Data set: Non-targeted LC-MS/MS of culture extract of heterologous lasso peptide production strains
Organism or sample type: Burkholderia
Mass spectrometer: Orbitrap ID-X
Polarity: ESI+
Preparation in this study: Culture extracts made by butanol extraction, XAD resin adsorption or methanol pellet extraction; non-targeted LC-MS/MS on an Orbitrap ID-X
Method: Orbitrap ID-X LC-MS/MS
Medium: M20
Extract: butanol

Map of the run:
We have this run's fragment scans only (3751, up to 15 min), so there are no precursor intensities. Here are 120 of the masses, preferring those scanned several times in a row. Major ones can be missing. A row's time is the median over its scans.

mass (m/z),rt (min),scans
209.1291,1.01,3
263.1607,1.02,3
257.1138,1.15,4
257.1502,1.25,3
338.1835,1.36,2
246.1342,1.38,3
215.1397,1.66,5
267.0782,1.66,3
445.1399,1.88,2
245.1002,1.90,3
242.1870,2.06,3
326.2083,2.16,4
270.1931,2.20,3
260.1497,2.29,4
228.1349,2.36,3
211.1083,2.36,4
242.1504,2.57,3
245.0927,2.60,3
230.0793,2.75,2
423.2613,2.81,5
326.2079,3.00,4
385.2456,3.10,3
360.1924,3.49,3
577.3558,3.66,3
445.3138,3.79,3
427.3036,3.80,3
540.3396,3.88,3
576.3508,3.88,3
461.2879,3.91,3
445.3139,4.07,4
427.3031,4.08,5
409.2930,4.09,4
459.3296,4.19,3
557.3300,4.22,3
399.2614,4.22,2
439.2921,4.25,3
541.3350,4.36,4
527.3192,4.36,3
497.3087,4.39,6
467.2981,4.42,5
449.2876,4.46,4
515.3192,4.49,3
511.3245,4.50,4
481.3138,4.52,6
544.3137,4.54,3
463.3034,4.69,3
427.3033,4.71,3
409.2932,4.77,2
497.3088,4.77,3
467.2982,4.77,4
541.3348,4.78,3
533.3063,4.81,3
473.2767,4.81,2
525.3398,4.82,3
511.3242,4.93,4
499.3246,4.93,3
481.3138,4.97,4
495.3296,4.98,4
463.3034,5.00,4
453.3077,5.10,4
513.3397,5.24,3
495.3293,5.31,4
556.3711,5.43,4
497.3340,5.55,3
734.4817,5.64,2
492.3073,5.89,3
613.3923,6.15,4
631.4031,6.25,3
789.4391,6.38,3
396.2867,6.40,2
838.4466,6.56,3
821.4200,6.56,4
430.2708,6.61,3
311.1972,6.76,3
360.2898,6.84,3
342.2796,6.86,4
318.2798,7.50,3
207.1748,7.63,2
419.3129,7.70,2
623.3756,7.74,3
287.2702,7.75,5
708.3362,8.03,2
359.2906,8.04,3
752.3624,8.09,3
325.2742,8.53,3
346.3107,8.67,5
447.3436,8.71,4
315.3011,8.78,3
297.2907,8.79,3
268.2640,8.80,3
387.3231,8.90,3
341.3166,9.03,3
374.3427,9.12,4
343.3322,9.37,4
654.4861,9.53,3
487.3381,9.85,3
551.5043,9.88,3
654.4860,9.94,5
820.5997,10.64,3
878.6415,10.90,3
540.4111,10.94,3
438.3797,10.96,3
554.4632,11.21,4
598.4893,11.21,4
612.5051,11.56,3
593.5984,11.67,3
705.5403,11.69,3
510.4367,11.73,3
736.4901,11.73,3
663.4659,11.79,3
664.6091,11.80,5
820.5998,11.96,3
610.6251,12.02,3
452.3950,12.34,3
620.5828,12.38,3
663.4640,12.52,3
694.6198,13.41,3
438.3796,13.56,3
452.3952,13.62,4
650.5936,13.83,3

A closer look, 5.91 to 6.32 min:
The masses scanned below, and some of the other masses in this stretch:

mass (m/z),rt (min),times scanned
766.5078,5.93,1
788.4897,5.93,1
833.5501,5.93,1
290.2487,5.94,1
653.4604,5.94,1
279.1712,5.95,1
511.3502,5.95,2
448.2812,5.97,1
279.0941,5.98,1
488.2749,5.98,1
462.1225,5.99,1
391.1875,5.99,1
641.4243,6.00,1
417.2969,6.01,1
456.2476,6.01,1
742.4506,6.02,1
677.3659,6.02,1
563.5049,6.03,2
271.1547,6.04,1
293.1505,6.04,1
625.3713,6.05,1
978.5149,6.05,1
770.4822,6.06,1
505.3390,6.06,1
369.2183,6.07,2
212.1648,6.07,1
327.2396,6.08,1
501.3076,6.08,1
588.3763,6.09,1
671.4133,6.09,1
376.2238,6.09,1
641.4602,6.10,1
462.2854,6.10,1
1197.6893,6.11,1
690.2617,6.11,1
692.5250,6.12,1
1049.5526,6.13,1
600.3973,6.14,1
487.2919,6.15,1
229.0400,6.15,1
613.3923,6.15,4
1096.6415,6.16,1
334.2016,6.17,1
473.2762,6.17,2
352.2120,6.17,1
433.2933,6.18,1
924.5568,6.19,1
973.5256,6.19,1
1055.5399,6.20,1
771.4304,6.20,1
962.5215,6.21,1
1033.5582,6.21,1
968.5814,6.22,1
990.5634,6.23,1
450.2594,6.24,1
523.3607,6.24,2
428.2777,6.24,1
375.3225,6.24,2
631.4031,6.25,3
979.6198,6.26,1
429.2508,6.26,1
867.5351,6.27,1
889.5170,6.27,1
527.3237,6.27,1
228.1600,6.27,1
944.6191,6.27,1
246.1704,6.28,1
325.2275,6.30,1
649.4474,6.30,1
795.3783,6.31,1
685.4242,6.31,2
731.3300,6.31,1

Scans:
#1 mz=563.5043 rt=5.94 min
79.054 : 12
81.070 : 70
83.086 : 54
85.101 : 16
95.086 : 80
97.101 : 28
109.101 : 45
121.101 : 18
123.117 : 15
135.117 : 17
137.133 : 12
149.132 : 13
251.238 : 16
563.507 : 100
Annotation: C36H67O4+; most likely C36H68O5 as [M+H-H2O]+. No structure assigned.
Peak assignments: 563.507 C36H67O4+ precursor | 251.238 C17H31O+ | 149.132 C11H17+ | 137.133 C10H17+ | 135.117 C10H15+ | 123.117 C9H15+ | 121.101 C9H13+ | 109.101 C8H13+ | 97.101 C7H13+ | 95.086 C7H11+ | 85.101 C6H13+ | 83.086 C6H11+ | 81.070 C6H9+ | 79.054 C6H7+

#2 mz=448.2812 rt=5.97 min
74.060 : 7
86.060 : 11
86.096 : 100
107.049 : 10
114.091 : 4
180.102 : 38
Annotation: C24H38N3O5+; most likely C24H37N3O5 as [M+H]+. No structure assigned. Likely class: Carboxylic acids and derivatives.
Peak assignments: 180.102 C10H14NO2+ | 114.091 C6H12NO+ | 107.049 C7H7O+ | 86.096 C5H12N+ | 86.060 C4H8NO+ | 74.060 C3H8NO+

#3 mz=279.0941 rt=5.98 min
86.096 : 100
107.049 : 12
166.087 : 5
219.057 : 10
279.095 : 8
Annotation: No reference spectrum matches. Candidate ion formulas, none certain: C14H13F2N2O2+, score 0.31. By mass alone: 107.049 C7H7O+, 86.096 C5H12N+.

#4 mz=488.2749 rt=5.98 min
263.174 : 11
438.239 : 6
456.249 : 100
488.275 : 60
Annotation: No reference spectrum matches. Candidate ion formulas, none certain: C22H44NNaO7P+, score 0.83. If right, neutral C22H44NO7P, [M+Na]+. Precursor loses CH4O to 456.249.

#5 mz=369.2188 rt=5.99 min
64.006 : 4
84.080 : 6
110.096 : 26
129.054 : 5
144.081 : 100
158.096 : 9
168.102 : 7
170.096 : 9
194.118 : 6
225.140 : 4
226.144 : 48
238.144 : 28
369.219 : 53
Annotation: Tentative: Hirsutine (C22H28N2O3, [M+H]+), CCC1CN2CCc3c([nH]c4ccccc34)C2CC1C(=COC)C(=O)OC, or a close isomer.
Peak assignments: 369.219 C22H29N2O3+ precursor | 238.144 C13H20NO3+ | 226.144 C12H20NO3+ | 194.118 C11H16NO2+ | 170.096 C12H12N+ | 168.102 C9H14NO2+ | 158.096 C11H12N+ | 144.081 C10H10N+ | 129.054 C6H9O3+ | 110.096 C7H12N+

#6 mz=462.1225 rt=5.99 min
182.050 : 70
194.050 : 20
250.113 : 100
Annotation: [M+H]+ of C16H24N5O7PS, probably 2-methylthio-N(6)-dimethylallyladenine 5'-monophosphate, CSc1nc(NCC=C(C)C)c2ncn(C3OC(COP(=O)(O)O)C(O)C3O)c2n1. Likely class: Purine nucleotides.
Peak assignments: 250.113 C11H16N5S+ (*n1cnc2c(NCC=C(C)C)nc(SC)nc21) | 194.050 C7H8N5S+ | 182.050 C6H8N5S+
Possible structures for C16H24N5O7PS [M+H]+ (probability): 2-methylthio-N(6)-dimethylallyladenine 5'-monophosphate, CSc1nc(NCC=C(C)C)c2ncn(C3OC(COP(=O)(O)O)C(O)C3O)c2n1, p=76% | not listed, p=24%

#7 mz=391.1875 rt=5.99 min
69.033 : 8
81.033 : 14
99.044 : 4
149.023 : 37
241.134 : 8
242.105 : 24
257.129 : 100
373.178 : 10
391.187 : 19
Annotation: C20H27N2O6+; most likely C20H26N2O6 as [M+H]+. No structure assigned.
Peak assignments: 391.187 C20H27N2O6+ precursor | 373.178 C20H25N2O5+ loss of H2O | 257.129 C15H17N2O2+ | 242.105 C14H14N2O2+• | 241.134 C15H17N2O+ | 149.023 C8H5O3+ | 99.044 C5H7O2+ | 81.033 C5H5O+ | 69.033 C4H5O+

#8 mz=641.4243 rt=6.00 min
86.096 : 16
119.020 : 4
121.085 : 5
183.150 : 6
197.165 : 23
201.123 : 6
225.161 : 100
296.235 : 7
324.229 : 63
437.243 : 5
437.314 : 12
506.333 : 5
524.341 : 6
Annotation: Ion formula probably C31H57N6O8+. This ion alone may not settle the call.
Peak assignments: 506.333 C26H44N5O5+ | 225.161 C12H21N2O2+ | 201.123 C9H17N2O3+ | 197.165 C11H21N2O+ | 183.150 C10H19N2O+ | 86.096 C5H12N+

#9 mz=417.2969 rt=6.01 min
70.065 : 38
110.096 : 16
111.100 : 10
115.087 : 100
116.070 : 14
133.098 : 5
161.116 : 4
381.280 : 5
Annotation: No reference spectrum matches. Candidate ion formulas, none certain: C21H41N2O6+, score 0.54. If right, neutral C21H40N2O6, [M+H]+. If C21H41N2O6+: assigned product ions: 133.098 C5H13N2O2+, 116.070 C5H10NO2+, 115.087 C5H11N2O+, 110.096 C7H12N+, 70.065 C4H8N+.

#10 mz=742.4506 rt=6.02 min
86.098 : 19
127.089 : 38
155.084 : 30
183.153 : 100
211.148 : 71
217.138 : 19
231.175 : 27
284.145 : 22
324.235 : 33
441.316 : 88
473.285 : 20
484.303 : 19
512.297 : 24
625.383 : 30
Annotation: Composition C38H60N7O8+; not identified further. Likely class: Polypeptides.
Peak assignments: 324.235 C11H30N7O4+ | 284.145 C9H22N3O7+ | 231.175 C16H23O+ | 211.148 C16H19+

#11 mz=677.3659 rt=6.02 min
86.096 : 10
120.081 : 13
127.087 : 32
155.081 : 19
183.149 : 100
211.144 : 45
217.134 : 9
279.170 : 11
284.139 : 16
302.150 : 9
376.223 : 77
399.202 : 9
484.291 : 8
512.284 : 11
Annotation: C36H49N6O7+; most likely C36H48N6O7 as [M+H]+. No structure assigned. Likely class: Polypeptides.
Peak assignments: 512.284 C27H38N5O5+ | 484.291 C26H38N5O4+ | 399.202 C21H27N4O4+ | 376.223 C20H30N3O4+ | 302.150 C16H20N3O3+ | 284.139 C16H18N3O2+ | 279.170 C15H23N2O3+ | 217.134 C13H17N2O+ | 211.144 C11H19N2O2+ | 183.149 C10H19N2O+ | 155.081 C7H11N2O2+ | 127.087 C6H11N2O+ | 120.081 C8H10N+ | 86.096 C5H12N+

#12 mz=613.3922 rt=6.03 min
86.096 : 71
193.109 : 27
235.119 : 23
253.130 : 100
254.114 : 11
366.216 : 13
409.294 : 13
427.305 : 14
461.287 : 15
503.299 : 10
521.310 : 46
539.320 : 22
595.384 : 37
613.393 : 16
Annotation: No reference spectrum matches. No confident formula. By mass alone: 86.096 C5H12N+.

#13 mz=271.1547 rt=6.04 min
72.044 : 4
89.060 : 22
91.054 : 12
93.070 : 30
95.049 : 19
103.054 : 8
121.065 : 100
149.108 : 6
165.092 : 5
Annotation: [M+H]+ of C14H22O5, probably 2-[2-[2-(2-phenoxyethoxy)ethoxy]ethoxy]ethanol, OCCOCCOCCOCCOc1ccccc1. Likely class: Phenol ethers.
Peak assignments: 165.092 C10H13O2+ (*CCOCCOc1ccccc1) | 121.065 C8H9O+ (*CCOc1ccccc1) | 103.054 C8H7+ | 95.049 C6H7O+ (*Oc1ccccc1) | 93.070 C7H9+ | 91.054 C7H7+ | 89.060 C4H9O2+ (*CCOCCO)
Possible structures for C14H22O5 [M+H]+ (probability): 2-[2-[2-(2-phenoxyethoxy)ethoxy]ethoxy]ethanol, OCCOCCOCCOCCOc1ccccc1, p=76% | not listed, p=24%

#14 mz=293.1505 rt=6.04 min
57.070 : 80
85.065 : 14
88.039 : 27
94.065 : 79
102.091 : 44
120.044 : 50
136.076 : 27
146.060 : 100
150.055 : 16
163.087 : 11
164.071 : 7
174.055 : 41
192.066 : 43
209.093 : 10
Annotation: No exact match. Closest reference: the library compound, CC(=O)NC(CC(=O)c1ccccc1N)C(=O)O ([M+H]+ 251.1026), shifted by +42.0470 (+C3H6). 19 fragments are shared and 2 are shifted. That gives C15H20N2O4 ([M+H]+). The scaffold is a hypothesis.
Peak assignments: 209.093 C10H13N2O3+ loss of C5H8O | 192.066 C10H10NO3+ | 174.055 C10H8NO2+ | 164.071 C9H10NO2+ | 163.087 C9H11N2O+ | 150.055 C8H8NO2+ | 146.060 C9H8NO+ | 136.076 C8H10NO+ | 120.044 C7H6NO+ | 102.091 C5H12NO+ | 94.065 C6H8N+ | 88.039 C3H6NO2+

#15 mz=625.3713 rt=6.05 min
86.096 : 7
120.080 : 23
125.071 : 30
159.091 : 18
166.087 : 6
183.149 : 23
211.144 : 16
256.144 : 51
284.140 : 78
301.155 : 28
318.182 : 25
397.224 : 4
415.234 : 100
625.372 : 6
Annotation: C33H49N6O6+; most likely C33H48N6O6 as [M+H]+. No structure assigned. Likely class: Polypeptides.
Peak assignments: 625.372 C33H49N6O6+ precursor | 415.234 C22H31N4O4+ | 397.224 C22H29N4O3+ | 318.182 C17H24N3O3+ | 301.155 C17H21N2O3+ | 284.140 C16H18N3O2+ | 256.144 C15H18N3O+ | 211.144 C11H19N2O2+ | 183.149 C10H19N2O+ | 166.087 C9H12NO2+ | 159.091 C10H11N2+ | 125.071 C6H9N2O+ | 120.080 C8H10N+ | 86.096 C5H12N+

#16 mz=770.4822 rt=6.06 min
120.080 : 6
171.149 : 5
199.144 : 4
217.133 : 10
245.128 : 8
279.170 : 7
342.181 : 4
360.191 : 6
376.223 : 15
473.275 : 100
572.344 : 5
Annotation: C40H64N7O8+; most likely C40H63N7O8 as [M+H]+. No structure assigned.
Peak assignments: 572.344 C30H46N5O6+ | 473.275 C25H37N4O5+ | 360.191 C19H26N3O4+ | 342.181 C19H24N3O3+ | 279.170 C15H23N2O3+ | 245.128 C14H17N2O2+ | 217.133 C13H17N2O+ | 199.144 C10H19N2O2+ | 171.149 C9H19N2O+ | 120.080 C8H10N+
Possible structures for C40H63N7O8 [M+H]+ (probability): CC(C)CC(NC(=O)C(Cc1ccccc1)NC(=O)C1CCCN1C(=O)C1CCCN1C(=O)C(NC(=O)C(NC(=O)C(N)C(C)C)C(C)C)C(C)C)C(=O)O (in silico), p=14% | not listed, p=86%

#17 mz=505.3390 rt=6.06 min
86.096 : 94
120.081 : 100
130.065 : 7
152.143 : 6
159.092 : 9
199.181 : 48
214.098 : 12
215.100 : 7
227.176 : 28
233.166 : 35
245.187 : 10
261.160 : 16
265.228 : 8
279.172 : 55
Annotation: [M+H]+ of C27H44N4O5; a weak lead is CC(C)CC(N)C(=O)NC(CC(C)C)C(=O)NC(CC(C)C)C(=O)NC(Cc1ccccc1)C(=O)O or something close to it.
Peak assignments: 279.172 C15H23N2O3+ | 265.228 C16H29N2O+ | 261.160 C15H21N2O2+ | 245.187 C12H25N2O3+ | 233.166 C14H21N2O+ | 227.176 C12H23N2O2+ | 214.098 C12H12N3O+ | 199.181 C11H23N2O+ | 159.092 C10H11N2+ | 152.143 C10H18N+ | 130.065 C9H8N+ | 120.081 C8H10N+ | 86.096 C5H12N+
Possible structures for C27H44N4O5 [M+H]+ (probability): CC(C)CC(N)C(=O)NC(CC(C)C)C(=O)NC(CC(C)C)C(=O)NC(Cc1ccccc1)C(=O)O, p=15% | CCC(C)C(N)C(=O)NC(C(=O)NC(C(=O)NC(Cc1ccccc1)C(=O)O)C(C)CC)C(C)CC, p=6% | not listed, p=79%

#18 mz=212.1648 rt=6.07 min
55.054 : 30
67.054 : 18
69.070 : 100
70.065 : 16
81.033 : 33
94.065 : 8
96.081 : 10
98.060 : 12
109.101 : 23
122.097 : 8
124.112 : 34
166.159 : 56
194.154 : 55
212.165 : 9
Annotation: Composition C12H22NO2+; not identified further.
Peak assignments: 212.165 C12H22NO2+ precursor | 194.154 C12H20NO+ loss of H2O | 166.159 C11H20N+ loss of CH2O2 | 124.112 C8H14N+ loss of C4H8O2 | 122.097 C8H12N+ loss of C4H10O2 | 109.101 C8H13+ | 98.060 C5H8NO+ | 96.081 C6H10N+ | 94.065 C6H8N+ | 81.033 C5H5O+ | 70.065 C4H8N+ | 69.070 C5H9+ | 67.054 C5H7+ | 55.054 C4H7+

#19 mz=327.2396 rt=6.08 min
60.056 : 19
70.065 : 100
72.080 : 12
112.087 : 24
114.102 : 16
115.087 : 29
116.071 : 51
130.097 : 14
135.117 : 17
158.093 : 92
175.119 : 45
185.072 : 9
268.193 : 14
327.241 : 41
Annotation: C16H31N4O3+; most likely C16H30N4O3 as [M+H]+. No structure assigned. Likely class: Carboxylic acids and derivatives.
Peak assignments: 327.241 C16H31N4O3+ precursor | 175.119 C6H15N4O2+ | 158.093 C6H12N3O2+ | 135.117 C10H15+ | 130.097 C5H12N3O+ | 116.071 C5H10NO2+ | 115.087 C5H11N2O+ | 114.102 C5H12N3+ | 112.087 C5H10N3+ | 72.080 C4H10N+ | 70.065 C4H8N+

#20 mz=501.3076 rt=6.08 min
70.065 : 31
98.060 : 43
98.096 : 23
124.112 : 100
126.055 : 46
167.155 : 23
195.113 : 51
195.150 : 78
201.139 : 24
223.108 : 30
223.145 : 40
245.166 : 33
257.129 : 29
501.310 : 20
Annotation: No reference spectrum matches. Candidate ion formulas, none certain: C27H41N4O5+, score 0.15. By mass alone: 167.155 C10H19N2+, 126.055 C6H8NO2+, 124.112 C8H14N+, 98.096 C6H12N+, 98.060 C5H8NO+, 70.065 C4H8N+.

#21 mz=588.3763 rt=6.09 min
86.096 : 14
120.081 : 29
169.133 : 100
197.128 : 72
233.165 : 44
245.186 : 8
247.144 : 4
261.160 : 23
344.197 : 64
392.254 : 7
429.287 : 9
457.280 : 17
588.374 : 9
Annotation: [M+H]+ of C31H49N5O6; a weak lead is CCC(C)C(NC(=O)C1CCCN1C(=O)C(N)Cc1ccccc1)C(=O)NC(CC(C)C)C(=O)NC(C(=O)O)C(C)C or something close to it.
Peak assignments: 588.374 C31H50N5O6+ precursor | 457.280 C25H37N4O4+ | 429.287 C24H37N4O3+ | 392.254 C21H34N3O4+ | 344.197 C19H26N3O3+ | 261.160 C15H21N2O2+ | 247.144 C14H19N2O2+ | 245.186 C12H25N2O3+ | 233.165 C14H21N2O+ | 197.128 C10H17N2O2+ | 169.133 C9H17N2O+ | 120.081 C8H10N+ | 86.096 C5H12N+

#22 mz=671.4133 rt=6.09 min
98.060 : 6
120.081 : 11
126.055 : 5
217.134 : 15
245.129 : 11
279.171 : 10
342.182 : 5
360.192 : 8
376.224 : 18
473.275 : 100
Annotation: C35H55N6O7+; most likely C35H54N6O7 as [M+H]+. No structure assigned. Likely class: Polypeptides.
Peak assignments: 473.275 C25H37N4O5+ | 376.224 C20H30N3O4+ | 360.192 C19H26N3O4+ | 342.182 C19H24N3O3+ | 279.171 C15H23N2O3+ | 245.129 C14H17N2O2+ | 217.134 C13H17N2O+ | 126.055 C6H8NO2+ | 120.081 C8H10N+ | 98.060 C5H8NO+
Possible structures for C35H54N6O7 [M+H]+ (probability): CC(C)CC(NC(=O)C(Cc1ccccc1)NC(=O)C1CCCN1C(=O)C1CCCN1C(=O)C(NC(=O)C(N)C(C)C)C(C)C)C(=O)O, p=47% | CCC(C)C(NC(=O)C(Cc1ccccc1)NC(=O)C1CCCN1C(=O)C1CCCN1C(=O)C(NC(=O)C(N)C(C)C)C(C)C)C(=O)O (in silico), p=3% | not listed, p=50%

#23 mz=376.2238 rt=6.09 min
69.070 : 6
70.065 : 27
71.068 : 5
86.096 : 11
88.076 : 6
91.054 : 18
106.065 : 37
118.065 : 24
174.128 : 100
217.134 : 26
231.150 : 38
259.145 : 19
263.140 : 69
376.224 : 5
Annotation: Ion formula probably C20H30N3O4+.
Peak assignments: 376.224 C20H30N3O4+ precursor | 263.140 C14H19N2O3+ | 259.145 C15H19N2O2+ | 231.150 C14H19N2O+ | 217.134 C13H17N2O+ | 174.128 C12H16N+ | 118.065 C8H8N+ | 106.065 C7H8N+ | 91.054 C7H7+ | 88.076 C4H10NO+ | 86.096 C5H12N+ | 70.065 C4H8N+ | 69.070 C5H9+

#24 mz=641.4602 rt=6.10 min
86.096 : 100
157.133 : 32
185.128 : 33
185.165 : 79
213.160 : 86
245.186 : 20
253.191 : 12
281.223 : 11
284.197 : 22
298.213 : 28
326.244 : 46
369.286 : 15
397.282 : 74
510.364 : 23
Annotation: [M+H]+ of C32H60N6O7; a weak lead is CCC(C)C(N)C(=O)NC(C(=O)NC(C)C(=O)NC(C(=O)NC(CC(C)C)C(=O)NC(C(=O)O)C(C)CC)C(C)CC)C(C)C or something close to it. Likely class: Carboxylic acids and derivatives.
Peak assignments: 510.364 C26H48N5O5+ | 397.282 C20H37N4O4+ | 369.286 C19H37N4O3+ | 326.244 C17H32N3O3+ | 298.213 C15H28N3O3+ | 284.197 C14H26N3O3+ | 281.223 C16H29N2O2+ | 253.191 C14H25N2O2+ | 245.186 C12H25N2O3+ | 213.160 C11H21N2O2+ | 185.165 C10H21N2O+ | 185.128 C9H17N2O2+ | 157.133 C8H17N2O+ | 86.096 C5H12N+

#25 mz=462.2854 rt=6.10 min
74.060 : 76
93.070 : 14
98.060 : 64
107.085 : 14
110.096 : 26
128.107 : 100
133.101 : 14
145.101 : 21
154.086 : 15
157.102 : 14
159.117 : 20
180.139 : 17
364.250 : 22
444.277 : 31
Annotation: Composition C26H40NO6+; not identified further.
Peak assignments: 364.250 C21H34NO4+ loss of C5H6O2 | 180.139 C11H18NO+ | 159.117 C12H15+ | 157.102 C12H13+ | 154.086 C8H12NO2+ | 145.101 C11H13+ | 133.101 C10H13+ | 128.107 C7H14NO+ | 110.096 C7H12N+ | 107.085 C8H11+ | 98.060 C5H8NO+ | 93.070 C7H9+ | 74.060 C3H8NO+

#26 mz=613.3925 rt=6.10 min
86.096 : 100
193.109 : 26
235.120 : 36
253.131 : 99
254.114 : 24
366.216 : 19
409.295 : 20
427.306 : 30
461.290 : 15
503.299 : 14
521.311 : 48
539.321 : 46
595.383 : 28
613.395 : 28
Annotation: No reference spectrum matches. No confident formula. Precursor loses H2O to 595.383. By mass alone: 86.096 C5H12N+.

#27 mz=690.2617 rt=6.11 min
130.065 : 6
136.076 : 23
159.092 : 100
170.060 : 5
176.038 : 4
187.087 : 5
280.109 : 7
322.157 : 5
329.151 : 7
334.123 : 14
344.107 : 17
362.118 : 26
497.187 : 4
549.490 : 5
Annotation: C35H40N5O8S+; most likely C35H39N5O8S as [M+H]+. No structure assigned. Likely class: Polypeptides.
Peak assignments: 187.087 C11H11N2O+ | 176.038 C6H10NO3S+ | 159.092 C10H11N2+ | 136.076 C8H10NO+ | 130.065 C9H8N+
Possible structures for C35H39N5O8S [M+H]+ (probability): CS(=O)CCC(NC=O)C(=O)NC(Cc1c[nH]c2ccccc12)C(=O)NC(Cc1ccc(O)cc1)C(=O)NC(Cc1ccccc1)C(=O)O (in silico), p=15% | not listed, p=85%

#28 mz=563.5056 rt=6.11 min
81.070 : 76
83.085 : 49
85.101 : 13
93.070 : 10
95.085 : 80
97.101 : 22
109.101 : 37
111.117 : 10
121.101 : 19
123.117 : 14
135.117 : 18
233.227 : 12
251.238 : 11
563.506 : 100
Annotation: C36H67O4+; most likely C36H68O5 as [M+H-H2O]+. No structure assigned. Likely class: Glycerolipids.
Peak assignments: 563.506 C36H67O4+ precursor | 233.227 C17H29+ | 135.117 C10H15+ | 123.117 C9H15+ | 121.101 C9H13+ | 111.117 C8H15+ | 109.101 C8H13+ | 97.101 C7H13+ | 95.085 C7H11+ | 93.070 C7H9+ | 85.101 C6H13+ | 83.085 C6H11+ | 81.070 C6H9+

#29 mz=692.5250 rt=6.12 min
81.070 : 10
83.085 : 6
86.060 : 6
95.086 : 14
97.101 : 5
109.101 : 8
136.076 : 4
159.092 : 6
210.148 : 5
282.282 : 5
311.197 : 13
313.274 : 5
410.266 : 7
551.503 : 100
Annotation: Fragments are those of a phosphatidylethanolamine. Mass fits PE 32:0, C37H74NO8P, as [M+H]+.
Peak assignments: 551.503 C35H67O4+ | 410.266 C19H41NO6P+ | 313.274 C19H37O3+ | 311.197 C14H32O5P+ | 210.148 C12H20NO2+ | 136.076 C8H10NO+ | 109.101 C8H13+ | 97.101 C7H13+ | 95.086 C7H11+ | 86.060 C4H8NO+ | 83.085 C6H11+ | 81.070 C6H9+

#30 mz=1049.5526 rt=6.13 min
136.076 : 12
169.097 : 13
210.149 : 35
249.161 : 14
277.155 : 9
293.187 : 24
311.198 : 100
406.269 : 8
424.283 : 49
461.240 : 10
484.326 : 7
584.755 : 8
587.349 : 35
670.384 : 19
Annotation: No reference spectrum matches. No confident formula. By mass alone: 169.097 C8H13N2O2+, 136.076 C8H10NO+.

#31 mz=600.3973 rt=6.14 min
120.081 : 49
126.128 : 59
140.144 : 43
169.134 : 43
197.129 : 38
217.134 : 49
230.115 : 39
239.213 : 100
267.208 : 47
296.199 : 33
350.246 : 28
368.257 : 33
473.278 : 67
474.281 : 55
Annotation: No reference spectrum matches. Candidate ion formulas, none certain: C29H54N5O8+, score 0.11. By mass alone: 169.134 C9H17N2O+, 140.144 C9H18N+, 126.128 C8H16N+, 120.081 C8H10N+.

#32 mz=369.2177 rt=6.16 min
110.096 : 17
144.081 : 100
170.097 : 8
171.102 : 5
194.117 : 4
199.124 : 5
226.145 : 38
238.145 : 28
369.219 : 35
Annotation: Hirsutine, C22H28N2O3, [M+H]+, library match (level 2). SMILES CCC1CN2CCc3c([nH]c4ccccc34)C2CC1C(=COC)C(=O)OC. Belongs to Alkaloids and derivatives / Corynanthean-type alkaloids.
Peak assignments: 369.219 C22H29N2O3+ precursor | 238.145 C13H20NO3+ | 226.145 C12H20NO3+ | 199.124 C13H15N2+ | 194.117 C11H16NO2+ | 171.102 C9H15O3+ | 170.097 C12H12N+ | 144.081 C10H10N+ | 110.096 C7H12N+

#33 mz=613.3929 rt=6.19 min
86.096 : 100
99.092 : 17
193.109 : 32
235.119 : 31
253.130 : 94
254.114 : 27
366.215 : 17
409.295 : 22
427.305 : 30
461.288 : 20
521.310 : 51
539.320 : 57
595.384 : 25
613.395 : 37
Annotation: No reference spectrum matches. Candidate ion formulas, none certain: C29H53N6O8+, score 0.14. By mass alone: 99.092 C5H11N2+, 86.096 C5H12N+.

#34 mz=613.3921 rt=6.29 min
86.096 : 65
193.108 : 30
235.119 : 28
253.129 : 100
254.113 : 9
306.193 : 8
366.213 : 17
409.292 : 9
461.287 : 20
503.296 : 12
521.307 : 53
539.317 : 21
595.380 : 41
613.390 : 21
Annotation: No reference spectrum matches. No confident formula. Precursor loses H2O to 595.380. By mass alone: 86.096 C5H12N+.

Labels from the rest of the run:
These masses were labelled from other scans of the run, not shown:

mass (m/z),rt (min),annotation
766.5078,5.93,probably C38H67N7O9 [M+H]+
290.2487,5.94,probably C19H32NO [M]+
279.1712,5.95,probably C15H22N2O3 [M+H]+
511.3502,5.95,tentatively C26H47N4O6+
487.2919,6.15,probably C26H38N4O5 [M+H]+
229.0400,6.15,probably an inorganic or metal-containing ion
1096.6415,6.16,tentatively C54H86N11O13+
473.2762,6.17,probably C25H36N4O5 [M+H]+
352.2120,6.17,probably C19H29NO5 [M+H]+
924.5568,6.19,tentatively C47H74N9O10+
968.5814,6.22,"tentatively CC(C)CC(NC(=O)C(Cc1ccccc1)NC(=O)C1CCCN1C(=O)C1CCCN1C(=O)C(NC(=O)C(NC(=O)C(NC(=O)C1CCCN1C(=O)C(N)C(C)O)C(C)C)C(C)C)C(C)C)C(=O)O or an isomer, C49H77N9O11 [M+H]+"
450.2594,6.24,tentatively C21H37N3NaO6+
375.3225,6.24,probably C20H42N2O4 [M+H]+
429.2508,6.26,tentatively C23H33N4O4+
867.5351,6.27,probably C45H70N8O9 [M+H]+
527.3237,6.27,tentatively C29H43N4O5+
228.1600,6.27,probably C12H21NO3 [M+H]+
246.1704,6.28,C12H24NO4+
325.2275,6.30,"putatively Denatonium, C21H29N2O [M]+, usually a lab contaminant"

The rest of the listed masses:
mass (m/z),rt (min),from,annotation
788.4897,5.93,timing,probably [M+Na]+ of the molecule that gives 766.5078 (C38H67N7O9)
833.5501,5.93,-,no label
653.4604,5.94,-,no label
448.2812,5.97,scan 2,probably C24H37N3O5 [M+H]+
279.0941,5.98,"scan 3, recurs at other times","no label (perhaps background, or a peak's tail)"
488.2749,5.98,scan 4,no label
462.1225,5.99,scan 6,"likely 2-methylthio-N(6)-dimethylallyladenine 5'-monophosphate, C16H24N5O7PS [M+H]+"
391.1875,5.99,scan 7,probably C20H26N2O6 [M+H]+
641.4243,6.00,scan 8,tentatively C31H57N6O8+
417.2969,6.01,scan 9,no label
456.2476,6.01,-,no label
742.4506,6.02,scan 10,C38H60N7O8+
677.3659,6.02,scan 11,probably C36H48N6O7 [M+H]+
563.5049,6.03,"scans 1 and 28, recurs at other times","probably C36H68O5 [M+H-H2O]+ (perhaps background, or a peak's tail)"
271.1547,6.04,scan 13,"likely 2-[2-[2-(2-phenoxyethoxy)ethoxy]ethoxy]ethanol, C14H22O5 [M+H]+, usually a lab contaminant"
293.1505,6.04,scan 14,probably C15H20N2O4 [M+H]+
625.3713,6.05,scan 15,probably C33H48N6O6 [M+H]+
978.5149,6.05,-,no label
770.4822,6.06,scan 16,probably C40H63N7O8 [M+H]+
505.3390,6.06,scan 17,"tentatively CC(C)CC(N)C(=O)NC(CC(C)C)C(=O)NC(CC(C)C)C(=O)NC(Cc1ccccc1)C(=O)O or an isomer, C27H44N4O5 [M+H]+"
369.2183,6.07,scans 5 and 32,"putatively Hirsutine, C22H28N2O3 [M+H]+"
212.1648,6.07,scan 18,C12H22NO2+
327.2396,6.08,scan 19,probably C16H30N4O3 [M+H]+
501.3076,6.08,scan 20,no label
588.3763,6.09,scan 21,"tentatively CCC(C)C(NC(=O)C1CCCN1C(=O)C(N)Cc1ccccc1)C(=O)NC(CC(C)C)C(=O)NC(C(=O)O)C(C)C or an isomer, C31H49N5O6 [M+H]+"
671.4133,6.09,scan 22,probably C35H54N6O7 [M+H]+
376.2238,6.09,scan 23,tentatively C20H30N3O4+
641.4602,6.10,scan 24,"tentatively CCC(C)C(N)C(=O)NC(C(=O)NC(C)C(=O)NC(C(=O)NC(CC(C)C)C(=O)NC(C(=O)O)C(C)CC)C(C)CC)C(C)C or an isomer, C32H60N6O7 [M+H]+"
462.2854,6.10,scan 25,C26H40NO6+
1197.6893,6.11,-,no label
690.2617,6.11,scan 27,probably C35H39N5O8S [M+H]+
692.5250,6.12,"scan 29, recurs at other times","PE 32:0, C37H74NO8P [M+H]+ (perhaps background, or a peak's tail)"
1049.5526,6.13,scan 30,no label
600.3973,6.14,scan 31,no label
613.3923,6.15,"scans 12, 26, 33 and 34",no label
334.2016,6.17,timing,probably [M+H-H2O]+ of the molecule that gives 352.2120 (C19H29NO5)
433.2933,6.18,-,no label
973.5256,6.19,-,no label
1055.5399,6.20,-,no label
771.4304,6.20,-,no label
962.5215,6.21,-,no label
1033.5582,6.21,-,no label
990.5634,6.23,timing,probably [M+Na]+ of the molecule that gives 968.5814 (C49H77N9O11)
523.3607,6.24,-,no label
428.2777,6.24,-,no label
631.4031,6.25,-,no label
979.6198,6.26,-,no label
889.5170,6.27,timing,probably [M+Na]+ of the molecule that gives 867.5351 (C45H70N8O9)
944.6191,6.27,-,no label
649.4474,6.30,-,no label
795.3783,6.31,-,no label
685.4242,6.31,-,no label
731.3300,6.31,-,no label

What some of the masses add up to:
- At 5.93 min, 2 masses probably come from one molecule, C38H67N7O9: 766.5078 [M+H]+ and 788.4897 [M+Na]+.
- At 6.17 min, 2 masses probably come from one molecule, C19H29NO5: 352.2120 [M+H]+ and 334.2016 [M+H-H2O]+.
- At 6.22 min, 2 masses probably come from one molecule, tentatively CC(C)CC(NC(=O)C(Cc1ccccc1)NC(=O)C1CCCN1C(=O)C1CCCN1C(=O)C(NC(=O)C(NC(=O)C(NC(=O)C1CCCN1C(=O)C(N)C(C)O)C(C)C)C(C)C)C(C)C)C(=O)O or an isomer (C49H77N9O11): 968.5814 [M+H]+ and 990.5634 [M+Na]+.
- At 6.27 min, 2 masses probably come from one molecule, C45H70N8O9: 867.5351 [M+H]+ and 889.5170 [M+Na]+.